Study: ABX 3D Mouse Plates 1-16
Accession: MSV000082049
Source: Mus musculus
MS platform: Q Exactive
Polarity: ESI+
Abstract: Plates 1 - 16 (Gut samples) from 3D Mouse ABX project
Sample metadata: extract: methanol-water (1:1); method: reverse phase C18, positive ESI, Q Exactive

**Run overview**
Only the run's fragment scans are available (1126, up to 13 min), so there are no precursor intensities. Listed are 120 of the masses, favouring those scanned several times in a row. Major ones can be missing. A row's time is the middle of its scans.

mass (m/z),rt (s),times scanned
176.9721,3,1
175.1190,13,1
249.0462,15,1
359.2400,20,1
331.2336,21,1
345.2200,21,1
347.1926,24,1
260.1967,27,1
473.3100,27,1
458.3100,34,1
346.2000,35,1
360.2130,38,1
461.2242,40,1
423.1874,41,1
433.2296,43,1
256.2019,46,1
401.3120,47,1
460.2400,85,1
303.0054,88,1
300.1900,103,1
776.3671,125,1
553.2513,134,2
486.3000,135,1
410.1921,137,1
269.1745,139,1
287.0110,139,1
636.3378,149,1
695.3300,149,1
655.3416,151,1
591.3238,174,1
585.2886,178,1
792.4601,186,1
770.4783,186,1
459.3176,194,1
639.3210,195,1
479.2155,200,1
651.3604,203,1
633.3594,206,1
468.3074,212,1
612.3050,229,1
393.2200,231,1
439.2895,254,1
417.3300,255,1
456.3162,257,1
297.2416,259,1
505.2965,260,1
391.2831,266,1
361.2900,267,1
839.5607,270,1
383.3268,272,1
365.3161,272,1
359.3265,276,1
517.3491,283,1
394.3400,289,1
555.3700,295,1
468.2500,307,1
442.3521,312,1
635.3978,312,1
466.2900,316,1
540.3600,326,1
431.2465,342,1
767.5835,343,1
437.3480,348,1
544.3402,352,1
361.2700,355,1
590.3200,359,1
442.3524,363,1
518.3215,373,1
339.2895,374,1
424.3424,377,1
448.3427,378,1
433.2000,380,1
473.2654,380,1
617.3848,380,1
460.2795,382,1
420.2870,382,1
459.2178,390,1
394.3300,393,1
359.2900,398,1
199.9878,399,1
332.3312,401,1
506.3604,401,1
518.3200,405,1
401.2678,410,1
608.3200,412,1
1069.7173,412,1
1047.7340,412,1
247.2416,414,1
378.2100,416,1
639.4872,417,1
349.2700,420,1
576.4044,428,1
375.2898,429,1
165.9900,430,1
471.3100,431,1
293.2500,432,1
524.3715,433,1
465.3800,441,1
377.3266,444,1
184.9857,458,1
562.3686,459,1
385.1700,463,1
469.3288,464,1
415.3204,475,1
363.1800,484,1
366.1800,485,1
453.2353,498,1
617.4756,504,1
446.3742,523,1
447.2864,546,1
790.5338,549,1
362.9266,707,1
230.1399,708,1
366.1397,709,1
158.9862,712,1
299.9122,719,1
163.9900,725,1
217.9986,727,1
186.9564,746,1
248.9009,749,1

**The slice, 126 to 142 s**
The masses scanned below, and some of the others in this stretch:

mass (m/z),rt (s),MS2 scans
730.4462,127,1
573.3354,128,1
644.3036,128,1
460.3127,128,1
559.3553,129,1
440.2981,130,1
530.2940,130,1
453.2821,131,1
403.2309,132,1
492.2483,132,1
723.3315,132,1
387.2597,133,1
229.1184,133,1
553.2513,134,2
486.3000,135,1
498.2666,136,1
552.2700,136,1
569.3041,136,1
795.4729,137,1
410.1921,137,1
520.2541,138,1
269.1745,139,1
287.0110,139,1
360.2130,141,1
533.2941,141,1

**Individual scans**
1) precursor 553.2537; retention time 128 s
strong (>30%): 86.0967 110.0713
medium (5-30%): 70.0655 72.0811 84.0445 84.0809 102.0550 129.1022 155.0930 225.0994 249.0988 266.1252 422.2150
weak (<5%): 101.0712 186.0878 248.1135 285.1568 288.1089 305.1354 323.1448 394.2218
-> Best ion formula, uncertain: C23H37N8O6S+. Estimated probability 0.83.
Annotated peaks:
  70.0655: C4H8N+
  72.0811: C4H10N+
  84.0445: C4H6NO+
  84.0809: C5H10N+
  86.0967: C5H12N+
  101.0712: C4H9N2O+
  102.0550: C4H8NO2+
  110.0713: C5H8N3+
  129.1022: C6H13N2O+
  155.0930: C6H11N4O+
  186.0878: C7H12N3O3+
  249.0988: C11H13N4O3+
  266.1252: C11H16N5O3+
  422.2150: C18H28N7O5+ loss of C5H9NOS

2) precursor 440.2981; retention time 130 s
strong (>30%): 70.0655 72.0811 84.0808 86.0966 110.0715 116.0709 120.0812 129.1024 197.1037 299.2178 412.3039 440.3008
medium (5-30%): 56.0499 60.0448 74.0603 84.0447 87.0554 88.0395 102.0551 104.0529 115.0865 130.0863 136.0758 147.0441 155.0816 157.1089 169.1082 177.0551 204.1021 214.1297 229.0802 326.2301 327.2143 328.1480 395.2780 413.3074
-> Best ion formula, uncertain: C20H38N7O4+. Another ion of the same compound would help confirm this. Estimated probability 0.60.
Annotated peaks:
  56.0499: C3H6N+
  60.0448: C2H6NO+
  70.0655: C4H8N+
  72.0811: C4H10N+
  74.0603: C3H8NO+
  84.0447: C4H6NO+
  84.0808: C5H10N+
  86.0966: C5H12N+
  87.0554: C3H7N2O+
  88.0395: C3H6NO2+
  102.0551: C4H8NO2+
  110.0715: C5H8N3+
  115.0865: C5H11N2O+
  116.0709: C5H10NO2+
  120.0812: C8H10N+
  129.1024: C6H13N2O+
  130.0863: C6H12NO2+
  136.0758: C8H10NO+
  147.0441: C9H7O2+
  155.0816: C7H11N2O2+
  157.1089: C6H13N4O+
  169.1082: C7H13N4O+
  177.0551: C10H9O3+
  197.1037: C8H13N4O2+
  204.1021: C12H14NO2+
  214.1297: C8H16N5O2+
  299.2178: C13H27N6O2+ loss of C7H11NO2
  326.2301: C14H28N7O2+ loss of C6H10O2
  327.2143: C14H27N6O3+ loss of C6H11NO
  395.2780: C19H35N6O3+ loss of CH3NO
  412.3039: C19H38N7O3+ loss of CO
  440.3008: C20H38N7O4+ precursor

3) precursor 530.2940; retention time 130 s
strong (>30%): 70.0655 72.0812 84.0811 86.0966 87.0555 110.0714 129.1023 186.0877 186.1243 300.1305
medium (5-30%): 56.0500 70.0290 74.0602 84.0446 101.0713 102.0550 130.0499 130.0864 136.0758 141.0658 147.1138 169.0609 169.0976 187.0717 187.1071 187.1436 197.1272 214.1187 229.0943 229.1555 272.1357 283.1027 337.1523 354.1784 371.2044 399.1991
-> Best ion formula, uncertain: C22H40N7O8+. The call may need more than this one scan. Estimated probability 0.55.
Annotated peaks:
  56.0500: C3H6N+
  70.0290: C3H4NO+
  70.0655: C4H8N+
  72.0812: C4H10N+
  74.0602: C3H8NO+
  84.0446: C4H6NO+
  84.0811: C5H10N+
  86.0966: C5H12N+
  87.0555: C3H7N2O+
  101.0713: C4H9N2O+
  102.0550: C4H8NO2+
  110.0714: C5H8N3+
  129.1023: C6H13N2O+
  130.0499: C5H8NO3+
  130.0864: C6H12NO2+
  136.0758: C8H10NO+
  141.0658: C6H9N2O2+
  147.1138: C6H15N2O2+
  169.0609: C7H9N2O3+
  169.0976: C8H13N2O2+
  186.0877: C7H12N3O3+
  186.1243: C8H16N3O2+
  187.0717: C7H11N2O4+
  187.1071: C8H15N2O3+
  187.1436: C9H19N2O2+
  214.1187: C9H16N3O3+
  229.1555: C11H21N2O3+
  272.1357: C10H18N5O4+
  300.1305: C11H18N5O5+
  354.1784: C15H24N5O5+ loss of C7H16N2O3
  371.2044: C15H27N6O5+ loss of C7H13NO3
  399.1991: C16H27N6O6+ loss of C6H13NO2

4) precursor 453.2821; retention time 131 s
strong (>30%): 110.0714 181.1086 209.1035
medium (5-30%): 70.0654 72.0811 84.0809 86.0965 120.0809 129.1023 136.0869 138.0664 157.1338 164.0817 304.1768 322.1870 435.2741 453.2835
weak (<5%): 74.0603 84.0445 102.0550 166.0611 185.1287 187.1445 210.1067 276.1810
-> Likely formula C21H36N6O5 ([M+H]+, ion C21H37N6O5+). Estimated probability 0.91. Class: Polypeptides.
Annotated peaks:
  70.0654: C4H8N+
  72.0811: C4H10N+
  84.0809: C5H10N+
  86.0965: C5H12N+
  110.0714: C5H8N3+
  120.0809: C8H10N+
  129.1023: C6H13N2O+
  136.0869: C7H10N3+
  138.0664: C6H8N3O+
  157.1338: C8H17N2O+
  164.0817: C8H10N3O+
  181.1086: C8H13N4O+
  185.1287: C9H17N2O2+
  187.1445: C9H19N2O2+
  209.1035: C9H13N4O2+
  304.1768: C15H22N5O2+ loss of C6H15NO3
  322.1870: C15H24N5O3+ loss of C6H13NO2
  453.2835: C21H37N6O5+ precursor

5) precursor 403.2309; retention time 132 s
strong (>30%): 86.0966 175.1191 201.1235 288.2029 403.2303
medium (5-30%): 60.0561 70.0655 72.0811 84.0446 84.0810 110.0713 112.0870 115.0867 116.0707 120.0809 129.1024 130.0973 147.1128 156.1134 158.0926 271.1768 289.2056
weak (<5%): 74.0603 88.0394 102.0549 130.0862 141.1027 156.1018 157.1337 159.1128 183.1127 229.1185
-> Likely formula C16H30N6O6 ([M+H]+, ion C16H31N6O6+). Estimated probability 0.99. Class: Polypeptides.
Annotated peaks:
  70.0655: C4H8N+
  72.0811: C4H10N+
  84.0446: C4H6NO+
  84.0810: C5H10N+
  86.0966: C5H12N+
  110.0713: C5H8N3+
  112.0870: C5H10N3+
  115.0867: C5H11N2O+
  116.0707: C5H10NO2+
  120.0809: C8H10N+
  129.1024: C6H13N2O+
  130.0862: C6H12NO2+
  130.0973: C5H12N3O+
  141.1027: C7H13N2O+
  147.1128: C6H15N2O2+
  156.1134: C7H14N3O+
  157.1337: C8H17N2O+
  158.0926: C6H12N3O2+
  175.1191: C6H15N4O2+
  183.1127: C9H15N2O2+
  201.1235: C9H17N2O3+
  229.1185: C10H17N2O4+ loss of C6H14N4O2
  271.1768: C12H23N4O3+ loss of C4H8N2O3
  288.2029: C12H26N5O3+ loss of C4H5NO3
  403.2303: C16H31N6O6+ precursor

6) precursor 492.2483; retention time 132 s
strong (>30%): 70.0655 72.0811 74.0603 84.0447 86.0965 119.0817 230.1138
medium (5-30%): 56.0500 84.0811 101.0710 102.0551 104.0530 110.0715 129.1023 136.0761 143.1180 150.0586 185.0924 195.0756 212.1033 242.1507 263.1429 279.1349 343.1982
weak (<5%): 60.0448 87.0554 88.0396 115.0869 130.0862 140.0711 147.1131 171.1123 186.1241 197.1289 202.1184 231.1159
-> Likely formula C20H37N5O7S ([M+H]+, ion C20H38N5O7S+). Estimated probability 0.99.
Annotated peaks:
  56.0500: C3H6N+
  60.0448: C2H6NO+
  70.0655: C4H8N+
  72.0811: C4H10N+
  74.0603: C3H8NO+
  84.0447: C4H6NO+
  84.0811: C5H10N+
  86.0965: C5H12N+
  87.0554: C3H7N2O+
  101.0710: C4H9N2O+
  102.0551: C4H8NO2+
  104.0530: C4H10NS+
  110.0715: C5H8N3+
  115.0869: C5H11N2O+
  119.0817: C4H11N2O2+
  129.1023: C6H13N2O+
  130.0862: C6H12NO2+
  136.0761: C8H10NO+
  143.1180: C7H15N2O+
  150.0586: C5H12NO2S+
  185.0924: C8H13N2O3+
  197.1289: C10H17N2O2+
  212.1033: C9H14N3O3+
  230.1138: C9H16N3O4+
  242.1507: C11H20N3O3+
  279.1349: C14H19N2O4+
  343.1982: C15H27N4O5+ loss of C5H11NO2S
Chance of each structure for C20H37N5O7S [M+H]+:
  0.11 CSCCC(NC(=O)C(CC(C)C)NC(=O)C(CCC(N)=O)NC(=O)C(N)C(C)O)C(=O)O (in silico)
  0.07 CCC(C)C(NC(=O)C(CCC(N)=O)NC(=O)C(N)C(C)O)C(=O)NC(CCSC)C(=O)O (in silico)
  0.82 none of these

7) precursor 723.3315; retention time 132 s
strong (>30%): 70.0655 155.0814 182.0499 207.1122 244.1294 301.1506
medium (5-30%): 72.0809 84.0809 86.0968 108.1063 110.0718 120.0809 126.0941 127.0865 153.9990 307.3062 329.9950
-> Best ion formula, uncertain: C31H47N8O12+. Estimated probability 0.67. Class: Polypeptides.
Annotated peaks:
  70.0655: C4H8N+
  72.0809: C4H10N+
  84.0809: C5H10N+
  86.0968: C5H12N+
  110.0718: C5H8N3+
  120.0809: C8H10N+
  127.0865: C6H11N2O+
  155.0814: C7H11N2O2+
  207.1122: C11H15N2O2+
  244.1294: C10H18N3O4+
Chance of each structure for C31H46N8O12 [M+H]+:
  0.11 CC(NC(=O)CNC(=O)C1CCCN1C(=O)CNC(=O)C(CO)NC(=O)C(NC(=O)C(Cc1ccccc1)NC(=O)C(N)CO)C(C)O)C(=O)O (in silico)
  0.89 none of these

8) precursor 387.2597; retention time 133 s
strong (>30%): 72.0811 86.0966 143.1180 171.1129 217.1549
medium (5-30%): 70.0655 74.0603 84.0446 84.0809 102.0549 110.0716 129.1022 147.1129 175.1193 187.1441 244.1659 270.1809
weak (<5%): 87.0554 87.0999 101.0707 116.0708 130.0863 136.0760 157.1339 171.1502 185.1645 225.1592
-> Likely formula C18H34N4O5 ([M+H]+, ion C18H35N4O5+). Estimated probability 0.96. Class: Polypeptides.
Annotated peaks:
  70.0655: C4H8N+
  72.0811: C4H10N+
  74.0603: C3H8NO+
  84.0446: C4H6NO+
  84.0809: C5H10N+
  86.0966: C5H12N+
  101.0707: C4H9N2O+
  102.0549: C4H8NO2+
  110.0716: C5H8N3+
  116.0708: C5H10NO2+
  129.1022: C6H13N2O+
  130.0863: C6H12NO2+
  143.1180: C7H15N2O+
  147.1129: C6H15N2O2+
  171.1129: C8H15N2O2+
  171.1502: C9H19N2O+
  175.1193: C6H15N4O2+
  187.1441: C9H19N2O2+
  217.1549: C10H21N2O3+ loss of C8H14N2O2
  225.1592: C12H21N2O2+ loss of C6H14N2O3
  244.1659: C11H22N3O3+ loss of C7H13NO2
  270.1809: C13H24N3O3+ loss of C5H11NO2

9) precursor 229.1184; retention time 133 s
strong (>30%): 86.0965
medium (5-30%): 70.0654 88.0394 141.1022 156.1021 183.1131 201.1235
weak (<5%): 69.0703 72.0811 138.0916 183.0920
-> Ion formula C10H17N2O4+; adduct and structure open. Estimated probability 1.00. Class: Carboxylic acids and derivatives.
Annotated peaks:
  70.0654: C4H8N+ loss of C6H9NO4
  72.0811: C4H10N+ loss of C6H7NO4
  86.0965: C5H12N+ loss of C5H5NO4
  88.0394: C3H6NO2+ loss of C7H11NO2
  141.1022: C7H13N2O+ loss of C3H4O3
  156.1021: C8H14NO2+ loss of C2H3NO2
  183.1131: C9H15N2O2+ loss of CH2O2
  201.1235: C9H17N2O3+ loss of CO
Chance of each structure:
  0.07 CC(C)CC1NC(=O)C(CC(=O)O)NC1=O as [M+H]+
  0.05 Asp-Ile, CCC(C)C(NC(=O)C(N)CC(=O)O)C(=O)O as [M+H-H2O]+
  0.04 aspartylleucine, CC(C)CC(NC(=O)C(N)CC(=O)O)C(=O)O as [M+H-H2O]+
  0.84 none of these

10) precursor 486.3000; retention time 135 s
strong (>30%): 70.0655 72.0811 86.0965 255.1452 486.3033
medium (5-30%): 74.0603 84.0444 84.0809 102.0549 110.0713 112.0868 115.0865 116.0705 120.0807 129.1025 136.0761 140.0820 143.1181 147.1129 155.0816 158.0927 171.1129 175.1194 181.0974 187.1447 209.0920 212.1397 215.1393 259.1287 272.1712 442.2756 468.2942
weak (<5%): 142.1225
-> Fragments with one fitting formula: 171.1129 C8H15N2O2+, 158.0927 C6H12N3O2+, 155.0816 C7H11N2O2+, 147.1129 C6H15N2O2+, 143.1181 C7H15N2O+, 140.0820 C6H10N3O+, 136.0761 C8H10NO+, 129.1025 C6H13N2O+, 120.0807 C8H10N+, 116.0705 C5H10NO2+, 115.0865 C5H11N2O+, 112.0868 C5H10N3+, 110.0713 C5H8N3+, 102.0549 C4H8NO2+, 86.0965 C5H12N+, 84.0809 C5H10N+, 84.0444 C4H6NO+, 74.0603 C3H8NO+, 72.0811 C4H10N+, 70.0655 C4H8N+.

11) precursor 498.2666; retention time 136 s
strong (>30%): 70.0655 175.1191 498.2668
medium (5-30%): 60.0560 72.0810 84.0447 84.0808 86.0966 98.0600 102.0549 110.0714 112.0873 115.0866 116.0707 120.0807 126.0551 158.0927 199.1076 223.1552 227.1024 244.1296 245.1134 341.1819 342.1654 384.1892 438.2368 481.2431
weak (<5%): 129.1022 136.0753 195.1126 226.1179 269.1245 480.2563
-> Likely formula C21H35N7O7 ([M+H]+, ion C21H36N7O7+). Estimated probability 0.91. Class: Polypeptides.
Annotated peaks:
  70.0655: C4H8N+
  72.0810: C4H10N+
  84.0447: C4H6NO+
  84.0808: C5H10N+
  86.0966: C5H12N+
  98.0600: C5H8NO+
  102.0549: C4H8NO2+
  110.0714: C5H8N3+
  112.0873: C5H10N3+
  115.0866: C5H11N2O+
  116.0707: C5H10NO2+
  120.0807: C8H10N+
  126.0551: C6H8NO2+
  129.1022: C6H13N2O+
  136.0753: C8H10NO+
  158.0927: C6H12N3O2+
  175.1191: C6H15N4O2+
  195.1126: C10H15N2O2+
  199.1076: C9H15N2O3+
  226.1179: C10H16N3O3+
  227.1024: C10H15N2O4+
  245.1134: C10H17N2O5+
  269.1245: C11H17N4O4+
  341.1819: C15H25N4O5+ loss of C6H11N3O2
  342.1654: C15H24N3O6+ loss of C6H12N4O
  384.1892: C16H26N5O6+ loss of C5H10N2O
  438.2368: C20H32N5O6+ loss of CH4N2O
  480.2563: C21H34N7O6+ loss of H2O
  481.2431: C21H33N6O7+ loss of NH3
  498.2668: C21H36N7O7+ precursor

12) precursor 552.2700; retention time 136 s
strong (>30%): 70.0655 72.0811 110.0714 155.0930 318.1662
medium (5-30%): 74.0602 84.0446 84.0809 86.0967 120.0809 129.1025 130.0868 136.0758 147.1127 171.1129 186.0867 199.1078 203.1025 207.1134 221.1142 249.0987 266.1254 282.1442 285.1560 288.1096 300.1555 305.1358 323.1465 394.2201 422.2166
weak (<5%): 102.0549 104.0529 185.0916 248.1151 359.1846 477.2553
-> Fragments with one fitting formula: 155.0930 C6H11N4O+, 147.1127 C6H15N2O2+, 136.0758 C8H10NO+, 130.0868 C6H12NO2+, 129.1025 C6H13N2O+, 120.0809 C8H10N+, 110.0714 C5H8N3+, 86.0967 C5H12N+, 84.0809 C5H10N+, 84.0446 C4H6NO+, 74.0602 C3H8NO+, 72.0811 C4H10N+, 70.0655 C4H8N+. Candidate ion formulas, none certain: C30H38N3O7+, score 0.12.

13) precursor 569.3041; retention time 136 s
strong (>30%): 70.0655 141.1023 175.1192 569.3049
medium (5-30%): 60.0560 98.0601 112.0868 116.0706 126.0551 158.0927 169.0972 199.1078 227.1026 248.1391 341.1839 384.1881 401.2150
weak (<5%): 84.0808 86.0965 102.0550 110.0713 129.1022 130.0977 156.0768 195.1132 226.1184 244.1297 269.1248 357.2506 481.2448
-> Likely formula C24H40N8O8 ([M+H]+, ion C24H41N8O8+). Estimated probability 0.94. Class: Polypeptides.
Annotated peaks:
  70.0655: C4H8N+
  86.0965: C5H12N+
  98.0601: C5H8NO+
  112.0868: C5H10N3+
  116.0706: C5H10NO2+
  126.0551: C6H8NO2+
  141.1023: C7H13N2O+
  158.0927: C6H12N3O2+
  169.0972: C8H13N2O2+
  175.1192: C6H15N4O2+
  195.1132: C10H15N2O2+
  199.1078: C9H15N2O3+
  227.1026: C10H15N2O4+
  248.1391: C13H18N3O2+
  384.1881: C16H26N5O6+ loss of C8H15N3O2
  401.2150: C16H29N6O6+ loss of C8H12N2O2
  569.3049: C24H41N8O8+ precursor
Chance of each structure for C24H40N8O8 [M+H]+:
  0.17 CC(N)C(=O)N1CCCC1C(=O)N1CCCC1C(=O)NC(CCC(=O)O)C(=O)NC(CCCNC(=N)N)C(=O)O (in silico)
  0.83 none of these

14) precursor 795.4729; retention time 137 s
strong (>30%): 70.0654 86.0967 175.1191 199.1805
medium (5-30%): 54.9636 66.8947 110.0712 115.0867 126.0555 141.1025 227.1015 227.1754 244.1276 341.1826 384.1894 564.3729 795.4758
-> Best ion formula, uncertain: C36H63N10O10+. Another ion of the same compound would help confirm this. Estimated probability 0.65.
Annotated peaks:
  70.0654: C4H8N+
  86.0967: C5H12N+
  110.0712: C5H8N3+
  115.0867: C5H11N2O+
  126.0555: C6H8NO2+
  141.1025: C7H13N2O+
  175.1191: C6H15N4O2+
  199.1805: C11H23N2O+
  227.1754: C12H23N2O2+
  795.4758: C36H63N10O10+ precursor

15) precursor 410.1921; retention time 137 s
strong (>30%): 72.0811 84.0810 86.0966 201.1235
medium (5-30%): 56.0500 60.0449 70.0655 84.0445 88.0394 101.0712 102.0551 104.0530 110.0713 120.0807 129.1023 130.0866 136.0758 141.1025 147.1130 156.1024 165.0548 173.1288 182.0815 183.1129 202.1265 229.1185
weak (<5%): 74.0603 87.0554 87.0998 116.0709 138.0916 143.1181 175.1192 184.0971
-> [M+H]+ of C19H27N3O7; a weak lead is Asp-Ile-Tyr, CCC(C)C(NC(=O)C(N)CC(=O)O)C(=O)NC(Cc1ccc(O)cc1)C(=O)O or something close to it. Estimated probability 0.52. Class: Polypeptides.
Annotated peaks:
  56.0500: C3H6N+
  60.0449: C2H6NO+
  70.0655: C4H8N+
  72.0811: C4H10N+
  84.0445: C4H6NO+
  84.0810: C5H10N+
  86.0966: C5H12N+
  87.0554: C3H7N2O+
  88.0394: C3H6NO2+
  101.0712: C4H9N2O+
  102.0551: C4H8NO2+
  110.0713: C5H8N3+
  116.0709: C5H10NO2+
  120.0807: C8H10N+
  129.1023: C6H13N2O+
  130.0866: C6H12NO2+
  136.0758: C8H10NO+
  141.1025: C7H13N2O+
  143.1181: C7H15N2O+
  147.1130: C6H15N2O2+
  156.1024: C8H14NO2+
  165.0548: C9H9O3+
  173.1288: C8H17N2O2+
  182.0815: C9H12NO3+
  183.1129: C9H15N2O2+
  201.1235: C9H17N2O3+
  229.1185: C10H17N2O4+ loss of C9H11NO3
Chance of each structure for C19H27N3O7 [M+H]+:
  0.32 Asp-Ile-Tyr, CCC(C)C(NC(=O)C(N)CC(=O)O)C(=O)NC(Cc1ccc(O)cc1)C(=O)O
  0.08 Asp-Leu-Tyr, CC(C)CC(NC(=O)C(N)CC(=O)O)C(=O)NC(Cc1ccc(O)cc1)C(=O)O
  0.60 none of these

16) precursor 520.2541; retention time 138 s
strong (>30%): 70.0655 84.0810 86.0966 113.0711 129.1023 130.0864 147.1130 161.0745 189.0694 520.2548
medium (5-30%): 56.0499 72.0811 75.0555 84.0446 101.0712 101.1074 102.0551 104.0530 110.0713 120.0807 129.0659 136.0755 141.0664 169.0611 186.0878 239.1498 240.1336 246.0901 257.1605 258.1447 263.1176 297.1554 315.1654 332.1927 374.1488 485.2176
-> Likely formula C20H37N7O7S ([M+H]+, ion C20H38N7O7S+). Estimated probability 0.99. Class: Polypeptides.
Annotated peaks:
  56.0499: C3H6N+
  70.0655: C4H8N+
  72.0811: C4H10N+
  75.0555: C2H7N2O+
  84.0446: C4H6NO+
  84.0810: C5H10N+
  86.0966: C5H12N+
  101.0712: C4H9N2O+
  101.1074: C5H13N2+
  102.0551: C4H8NO2+
  104.0530: C4H10NS+
  110.0713: C5H8N3+
  113.0711: C5H9N2O+
  120.0807: C8H10N+
  129.0659: C5H9N2O2+
  129.1023: C6H13N2O+
  130.0864: C6H12NO2+
  136.0755: C8H10NO+
  141.0664: C6H9N2O2+
  147.1130: C6H15N2O2+
  161.0745: C6H13N2OS+
  169.0611: C7H9N2O3+
  186.0878: C7H12N3O3+
  240.1336: C11H18N3O3+
  257.1605: C11H21N4O3+
  258.1447: C11H20N3O4+
  297.1554: C13H21N4O4+
  332.1927: C13H26N5O5+ loss of C7H12N2O2S
  374.1488: C14H24N5O5S+ loss of C6H14N2O2
  485.2176: C20H33N6O6S+ loss of H2O + NH3
  520.2548: C20H38N7O7S+ precursor
Chance of each structure for C20H37N7O7S [M+H]+:
  0.21 CSCCC(NC(=O)CN)C(=O)NCC(=O)NC(CCC(N)=O)C(=O)NC(CCCCN)C(=O)O (in silico)
  0.79 none of these

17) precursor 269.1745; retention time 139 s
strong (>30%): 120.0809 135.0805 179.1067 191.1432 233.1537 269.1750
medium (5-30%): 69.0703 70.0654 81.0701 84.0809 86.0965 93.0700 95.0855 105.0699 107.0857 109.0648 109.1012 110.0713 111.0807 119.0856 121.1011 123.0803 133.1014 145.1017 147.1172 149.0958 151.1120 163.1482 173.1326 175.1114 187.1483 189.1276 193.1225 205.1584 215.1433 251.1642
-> Precursor loses H2O to 251.1642, 2 H2O to 233.1537, 3 H2O to 215.1433, CH2O2 + H2O to 205.1584. Fragments with one fitting formula: 163.1482 C12H19+, 151.1120 C10H15O+, 147.1172 C11H15+, 135.0805 C9H11O+, 133.1014 C10H13+, 121.1011 C9H13+, 120.0809 C8H10N+, 119.0856 C9H11+, 111.0807 C7H11O+, 110.0713 C5H8N3+, 109.1012 C8H13+, 109.0648 C7H9O+, 107.0857 C8H11+, 105.0699 C8H9+, 95.0855 C7H11+, 93.0700 C7H9+, 86.0965 C5H12N+, 84.0809 C5H10N+, 81.0701 C6H9+, 70.0654 C4H8N+, 69.0703 C5H9+.

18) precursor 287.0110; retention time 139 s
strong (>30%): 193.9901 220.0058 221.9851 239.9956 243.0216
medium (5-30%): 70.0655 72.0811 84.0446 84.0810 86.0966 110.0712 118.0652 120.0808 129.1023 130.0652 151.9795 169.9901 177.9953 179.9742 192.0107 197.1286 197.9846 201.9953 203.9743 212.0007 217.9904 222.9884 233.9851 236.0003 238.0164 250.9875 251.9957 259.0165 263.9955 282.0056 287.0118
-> Reads as iron adduct ion (FeC12H11N2O3+). Estimated probability 0.81.

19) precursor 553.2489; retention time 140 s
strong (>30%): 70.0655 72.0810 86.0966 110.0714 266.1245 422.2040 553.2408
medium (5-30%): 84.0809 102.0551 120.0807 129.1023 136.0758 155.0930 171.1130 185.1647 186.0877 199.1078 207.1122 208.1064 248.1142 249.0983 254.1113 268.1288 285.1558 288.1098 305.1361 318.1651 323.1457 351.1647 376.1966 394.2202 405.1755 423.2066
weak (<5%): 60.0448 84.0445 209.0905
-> Fragments with one fitting formula: 171.1130 C8H15N2O2+, 155.0930 C6H11N4O+, 136.0758 C8H10NO+, 129.1023 C6H13N2O+, 120.0807 C8H10N+, 110.0714 C5H8N3+, 102.0551 C4H8NO2+, 86.0966 C5H12N+, 84.0809 C5H10N+, 72.0810 C4H10N+, 70.0655 C4H8N+.

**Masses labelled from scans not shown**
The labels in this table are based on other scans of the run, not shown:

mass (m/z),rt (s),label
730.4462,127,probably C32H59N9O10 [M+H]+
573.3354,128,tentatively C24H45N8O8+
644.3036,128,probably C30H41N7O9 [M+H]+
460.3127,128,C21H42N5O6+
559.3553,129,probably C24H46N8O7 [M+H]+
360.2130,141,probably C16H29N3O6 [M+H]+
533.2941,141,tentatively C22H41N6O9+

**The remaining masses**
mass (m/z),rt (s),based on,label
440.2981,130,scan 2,tentatively C20H38N7O4+
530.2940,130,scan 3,tentatively C22H40N7O8+
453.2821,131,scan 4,probably C21H36N6O5 [M+H]+
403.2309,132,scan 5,probably C16H30N6O6 [M+H]+
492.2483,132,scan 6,probably C20H37N5O7S [M+H]+
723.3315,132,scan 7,tentatively C31H47N8O12+
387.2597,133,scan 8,probably C18H34N4O5 [M+H]+
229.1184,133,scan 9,C10H17N2O4+
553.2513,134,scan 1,tentatively C23H37N8O6S+
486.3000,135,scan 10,unassigned
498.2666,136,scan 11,probably C21H35N7O7 [M+H]+
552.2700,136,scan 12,unassigned
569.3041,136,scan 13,probably C24H40N8O8 [M+H]+
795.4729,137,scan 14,tentatively C36H63N10O10+
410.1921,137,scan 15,"tentatively Asp-Ile-Tyr or an isomer, C19H27N3O7 [M+H]+"
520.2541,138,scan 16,probably C20H37N7O7S [M+H]+
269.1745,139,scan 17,unassigned
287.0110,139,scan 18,probably an iron adduct ion